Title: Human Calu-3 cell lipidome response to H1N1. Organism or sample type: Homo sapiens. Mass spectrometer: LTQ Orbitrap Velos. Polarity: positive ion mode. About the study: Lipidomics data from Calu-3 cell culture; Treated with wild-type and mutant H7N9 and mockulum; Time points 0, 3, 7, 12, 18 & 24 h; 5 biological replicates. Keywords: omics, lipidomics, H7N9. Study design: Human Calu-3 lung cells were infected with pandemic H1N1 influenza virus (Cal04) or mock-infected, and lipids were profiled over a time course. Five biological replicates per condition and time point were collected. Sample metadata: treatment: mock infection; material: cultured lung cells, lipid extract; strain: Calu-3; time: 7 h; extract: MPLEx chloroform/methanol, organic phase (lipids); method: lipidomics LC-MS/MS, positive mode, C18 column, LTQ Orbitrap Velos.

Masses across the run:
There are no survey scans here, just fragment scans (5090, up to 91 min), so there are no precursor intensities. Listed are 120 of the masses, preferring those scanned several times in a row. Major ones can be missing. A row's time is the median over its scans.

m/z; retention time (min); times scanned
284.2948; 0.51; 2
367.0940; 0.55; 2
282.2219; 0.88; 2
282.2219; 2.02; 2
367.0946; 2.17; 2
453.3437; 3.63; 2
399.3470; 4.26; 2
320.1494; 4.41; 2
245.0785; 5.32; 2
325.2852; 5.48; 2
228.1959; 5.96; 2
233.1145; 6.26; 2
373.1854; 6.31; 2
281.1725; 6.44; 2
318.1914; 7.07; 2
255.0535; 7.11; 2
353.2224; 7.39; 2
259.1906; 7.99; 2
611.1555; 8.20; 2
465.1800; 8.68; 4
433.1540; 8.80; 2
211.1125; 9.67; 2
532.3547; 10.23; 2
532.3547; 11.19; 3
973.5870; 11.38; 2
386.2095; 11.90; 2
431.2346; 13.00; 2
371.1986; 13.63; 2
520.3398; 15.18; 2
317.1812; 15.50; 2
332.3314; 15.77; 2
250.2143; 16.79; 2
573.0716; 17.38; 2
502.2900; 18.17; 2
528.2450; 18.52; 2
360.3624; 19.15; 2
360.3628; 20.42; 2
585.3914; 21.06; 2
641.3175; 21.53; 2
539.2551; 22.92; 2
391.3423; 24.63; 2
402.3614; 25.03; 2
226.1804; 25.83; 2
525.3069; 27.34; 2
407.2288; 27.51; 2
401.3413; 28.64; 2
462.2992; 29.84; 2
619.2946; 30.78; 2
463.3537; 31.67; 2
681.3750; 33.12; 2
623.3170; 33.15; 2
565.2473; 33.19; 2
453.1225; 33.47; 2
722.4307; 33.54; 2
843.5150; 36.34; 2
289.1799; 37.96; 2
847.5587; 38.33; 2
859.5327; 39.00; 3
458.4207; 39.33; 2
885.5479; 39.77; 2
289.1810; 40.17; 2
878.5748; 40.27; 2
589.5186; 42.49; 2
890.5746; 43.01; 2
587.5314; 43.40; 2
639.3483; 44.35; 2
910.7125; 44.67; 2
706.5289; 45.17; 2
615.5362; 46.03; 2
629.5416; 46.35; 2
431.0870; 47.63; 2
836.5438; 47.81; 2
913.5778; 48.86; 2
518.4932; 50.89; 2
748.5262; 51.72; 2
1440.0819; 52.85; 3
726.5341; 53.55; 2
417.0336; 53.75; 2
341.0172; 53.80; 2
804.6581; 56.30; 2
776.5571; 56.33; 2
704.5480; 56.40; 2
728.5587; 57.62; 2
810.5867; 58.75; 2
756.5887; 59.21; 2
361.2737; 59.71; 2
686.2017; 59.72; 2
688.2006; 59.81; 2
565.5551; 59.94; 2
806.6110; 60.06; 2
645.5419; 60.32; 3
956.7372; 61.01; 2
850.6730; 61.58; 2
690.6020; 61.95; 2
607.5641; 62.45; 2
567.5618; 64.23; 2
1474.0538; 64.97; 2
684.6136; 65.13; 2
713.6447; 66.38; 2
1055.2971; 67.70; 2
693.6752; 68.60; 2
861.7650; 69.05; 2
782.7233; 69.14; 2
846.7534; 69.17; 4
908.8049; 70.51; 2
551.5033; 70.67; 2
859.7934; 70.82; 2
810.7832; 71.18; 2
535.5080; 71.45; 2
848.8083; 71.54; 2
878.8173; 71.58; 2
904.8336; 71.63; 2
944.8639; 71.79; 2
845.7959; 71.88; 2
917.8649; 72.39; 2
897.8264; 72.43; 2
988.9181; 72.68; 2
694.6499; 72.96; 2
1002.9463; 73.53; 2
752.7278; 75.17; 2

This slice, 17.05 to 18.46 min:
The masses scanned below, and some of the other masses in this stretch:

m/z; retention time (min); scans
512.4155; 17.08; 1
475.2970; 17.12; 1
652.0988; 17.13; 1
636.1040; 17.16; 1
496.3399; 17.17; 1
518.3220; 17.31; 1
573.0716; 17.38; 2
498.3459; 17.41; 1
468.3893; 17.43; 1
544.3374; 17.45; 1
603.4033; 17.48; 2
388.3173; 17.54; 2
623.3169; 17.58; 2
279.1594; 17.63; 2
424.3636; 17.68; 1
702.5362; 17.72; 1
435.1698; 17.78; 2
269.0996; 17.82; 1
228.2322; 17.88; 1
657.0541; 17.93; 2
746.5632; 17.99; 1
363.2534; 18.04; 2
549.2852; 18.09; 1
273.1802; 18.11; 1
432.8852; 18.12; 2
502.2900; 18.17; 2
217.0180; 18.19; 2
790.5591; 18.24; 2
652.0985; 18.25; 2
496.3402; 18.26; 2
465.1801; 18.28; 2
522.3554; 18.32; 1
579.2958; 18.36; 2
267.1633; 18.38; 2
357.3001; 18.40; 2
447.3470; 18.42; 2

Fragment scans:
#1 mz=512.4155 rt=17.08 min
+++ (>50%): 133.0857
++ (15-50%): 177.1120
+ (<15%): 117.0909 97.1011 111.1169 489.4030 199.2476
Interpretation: Likely formula C26H54O8 ([M+NH4]+, ion C26H58NO8+). (p = 0.72).
Ranked candidates for C26H54O8 [M+NH4]+:
  43% Dodecylheptaglycol, CCCCCCCCCCCCOCCOCCOCCOCCOCCOCCOCCO
  57% none of these

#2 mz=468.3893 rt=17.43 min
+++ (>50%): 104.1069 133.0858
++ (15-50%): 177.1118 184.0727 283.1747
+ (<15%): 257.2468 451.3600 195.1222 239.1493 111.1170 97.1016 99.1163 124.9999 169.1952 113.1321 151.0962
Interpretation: Ion formula C24H54NO7+; adduct and structure open. (p = 1.00) Likely class: Organooxygen compounds.

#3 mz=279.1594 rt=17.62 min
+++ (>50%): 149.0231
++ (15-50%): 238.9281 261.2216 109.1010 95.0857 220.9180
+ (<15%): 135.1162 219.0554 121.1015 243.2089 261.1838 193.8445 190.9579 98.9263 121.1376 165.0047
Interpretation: Likely formula C16H22O4 ([M+H]+, ion C16H23O4+). (p = 0.97) Likely class: Benzene and substituted derivatives.

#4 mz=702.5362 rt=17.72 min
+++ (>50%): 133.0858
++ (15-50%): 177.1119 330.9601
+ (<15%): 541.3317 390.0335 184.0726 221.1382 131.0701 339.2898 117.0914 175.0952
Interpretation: Likely formula C35H72O12 ([M+NH4]+, ion C35H76NO12+). (p = 0.94). Likely class: Organooxygen compounds.
Ranked candidates for C35H72O12 [M+NH4]+:
  15% CCCCCCCCCCCCCOCCOCCOCCOCCOCCOCCOCCOCCOCCOCCOCCO
  11% CC(C)CCCCCCCCCCOCCOCCOCCOCCOCCOCCOCCOCCOCCOCCOCCO
  74% none of these

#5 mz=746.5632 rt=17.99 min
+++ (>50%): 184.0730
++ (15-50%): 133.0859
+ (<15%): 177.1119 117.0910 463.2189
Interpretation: Low-mass fragments fit 133.0859 C6H13O3+. Candidate ion formulas, none certain: C41H82NO6P2+, score 0.23. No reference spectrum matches.

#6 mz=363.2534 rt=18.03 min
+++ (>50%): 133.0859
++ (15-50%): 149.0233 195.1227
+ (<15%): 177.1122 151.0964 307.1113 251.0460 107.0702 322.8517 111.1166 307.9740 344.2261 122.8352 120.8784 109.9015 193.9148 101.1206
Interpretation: Likely formula C22H34O4 ([M+H]+, ion C22H35O4+). (p = 0.94). Likely class: Benzene and substituted derivatives.
Ranked candidates for C22H34O4 [M+H]+:
  6% Diheptyl phthalate, CCCCCCCOC(=O)c1ccccc1C(=O)OCCCCCCC
  4% 2-tetradecoxycarbonylbenzoic acid, CCCCCCCCCCCCCCOC(=O)c1ccccc1C(=O)O
  3% Hexyl octyl phthalate, CCCCCCCCOC(=O)c1ccccc1C(=O)OCCCCCC
  87% none of these

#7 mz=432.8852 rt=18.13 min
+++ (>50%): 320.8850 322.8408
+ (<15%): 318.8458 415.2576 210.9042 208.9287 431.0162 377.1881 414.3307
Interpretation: Likely inorganic or metal-containing ion. A better scan would help confirm this. (p = 0.78)

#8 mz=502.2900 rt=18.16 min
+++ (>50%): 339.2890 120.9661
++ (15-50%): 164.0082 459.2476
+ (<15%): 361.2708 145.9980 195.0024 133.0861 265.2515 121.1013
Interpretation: Likely formula C23H46NO7P ([M+Na]+, ion C23H46NNaO7P+). (p = 0.99) Likely class: Glycerophospholipids.

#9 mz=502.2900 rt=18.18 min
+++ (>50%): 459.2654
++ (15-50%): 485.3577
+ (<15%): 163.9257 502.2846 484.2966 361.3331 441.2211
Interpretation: Ion formula C23H46NNaO7P+; adduct and structure open. A better scan would help confirm this. Much of the strong signal is not assigned to this ion.

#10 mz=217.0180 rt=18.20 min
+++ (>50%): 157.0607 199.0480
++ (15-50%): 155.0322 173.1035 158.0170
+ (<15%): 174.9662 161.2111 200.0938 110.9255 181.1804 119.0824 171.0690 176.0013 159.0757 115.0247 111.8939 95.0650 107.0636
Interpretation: Formula: undetermined. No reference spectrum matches.

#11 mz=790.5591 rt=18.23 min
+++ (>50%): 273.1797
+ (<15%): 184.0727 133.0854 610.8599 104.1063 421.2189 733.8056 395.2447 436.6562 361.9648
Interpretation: Tentative composition C42H81NO10P+. Much of the strong signal is not assigned to this ion.

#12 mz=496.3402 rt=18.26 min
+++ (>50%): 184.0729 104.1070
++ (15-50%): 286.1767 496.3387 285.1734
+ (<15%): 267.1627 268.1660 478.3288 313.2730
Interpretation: lysophosphatidylcholine; LPC 16:0; C24H50NO7P; [M+H]+.

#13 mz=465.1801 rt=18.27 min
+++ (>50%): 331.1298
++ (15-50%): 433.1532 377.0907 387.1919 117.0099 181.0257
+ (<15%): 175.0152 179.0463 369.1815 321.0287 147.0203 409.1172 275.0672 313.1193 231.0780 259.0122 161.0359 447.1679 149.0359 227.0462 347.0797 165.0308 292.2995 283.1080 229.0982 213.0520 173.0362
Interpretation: Precursor loses CH4O to 433.1532. Candidate ion formulas, none certain: C20H35O8P2+, score 0.59. If right, neutral C20H34O8P2, [M+H]+. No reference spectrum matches.

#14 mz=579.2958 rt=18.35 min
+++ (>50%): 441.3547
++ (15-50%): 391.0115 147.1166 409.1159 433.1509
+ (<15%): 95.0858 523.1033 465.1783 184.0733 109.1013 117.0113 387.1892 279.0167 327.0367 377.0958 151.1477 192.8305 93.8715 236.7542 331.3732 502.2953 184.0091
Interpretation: Low-mass fragments fit 151.1477 C11H19+, 147.1166 C11H15+, 109.1013 C8H13+, 95.0858 C7H11+. Formula: undetermined. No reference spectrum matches.

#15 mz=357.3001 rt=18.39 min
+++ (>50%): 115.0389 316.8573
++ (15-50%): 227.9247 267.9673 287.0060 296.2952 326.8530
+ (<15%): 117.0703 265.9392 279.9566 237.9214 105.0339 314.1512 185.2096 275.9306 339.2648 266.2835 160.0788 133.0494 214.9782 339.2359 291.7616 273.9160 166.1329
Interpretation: Tentative composition C21H41O4+. Much of the strong signal is not assigned to this ion.

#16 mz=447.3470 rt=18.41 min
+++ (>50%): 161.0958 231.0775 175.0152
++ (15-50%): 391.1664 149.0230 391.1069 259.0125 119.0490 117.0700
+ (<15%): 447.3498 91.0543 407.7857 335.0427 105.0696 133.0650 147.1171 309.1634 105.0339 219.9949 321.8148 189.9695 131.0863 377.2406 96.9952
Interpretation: Low-mass fragments fit 147.1171 C11H15+, 117.0700 C9H9+, 105.0696 C8H9+, 91.0543 C7H7+. Formula: undetermined. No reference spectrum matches.

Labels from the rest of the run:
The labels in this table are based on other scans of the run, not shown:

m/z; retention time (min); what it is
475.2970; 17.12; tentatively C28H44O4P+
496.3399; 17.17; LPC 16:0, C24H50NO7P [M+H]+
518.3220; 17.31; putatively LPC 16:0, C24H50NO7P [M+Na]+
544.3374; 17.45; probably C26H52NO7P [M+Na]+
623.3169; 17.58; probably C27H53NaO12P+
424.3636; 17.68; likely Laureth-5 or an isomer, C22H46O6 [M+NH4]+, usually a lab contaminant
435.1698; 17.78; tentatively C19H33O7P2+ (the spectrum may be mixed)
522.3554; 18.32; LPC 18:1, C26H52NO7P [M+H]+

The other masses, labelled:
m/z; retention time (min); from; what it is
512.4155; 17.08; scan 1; probably C26H54O8 [M+NH4]+
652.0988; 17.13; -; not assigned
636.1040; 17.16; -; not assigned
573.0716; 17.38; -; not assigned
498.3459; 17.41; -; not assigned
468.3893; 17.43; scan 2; C24H54NO7+
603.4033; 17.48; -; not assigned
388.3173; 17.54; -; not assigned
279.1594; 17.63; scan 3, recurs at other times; probably C16H22O4 [M+H]+ (perhaps background, or a peak's tail)
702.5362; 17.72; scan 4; probably C35H72O12 [M+NH4]+
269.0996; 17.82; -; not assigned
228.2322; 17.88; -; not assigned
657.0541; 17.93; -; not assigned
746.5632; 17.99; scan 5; not assigned
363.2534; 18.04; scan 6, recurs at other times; probably C22H34O4 [M+H]+ (perhaps background, or a peak's tail)
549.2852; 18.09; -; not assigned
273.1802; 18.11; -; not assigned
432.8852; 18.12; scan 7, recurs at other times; probably an inorganic or metal-containing ion (perhaps background, or a peak's tail)
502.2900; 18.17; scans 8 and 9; probably C23H46NO7P [M+Na]+
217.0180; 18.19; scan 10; not assigned
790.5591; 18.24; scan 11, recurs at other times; tentatively C42H81NO10P+ (the spectrum may be mixed) (perhaps background, or a peak's tail)
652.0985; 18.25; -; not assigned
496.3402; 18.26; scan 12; LPC 16:0, C24H50NO7P [M+H]+
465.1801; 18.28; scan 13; not assigned
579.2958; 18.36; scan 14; not assigned
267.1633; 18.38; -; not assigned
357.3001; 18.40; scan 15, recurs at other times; tentatively C21H41O4+ (the spectrum may be mixed) (perhaps background, or a peak's tail)
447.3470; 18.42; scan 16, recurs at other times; not assigned (perhaps background, or a peak's tail)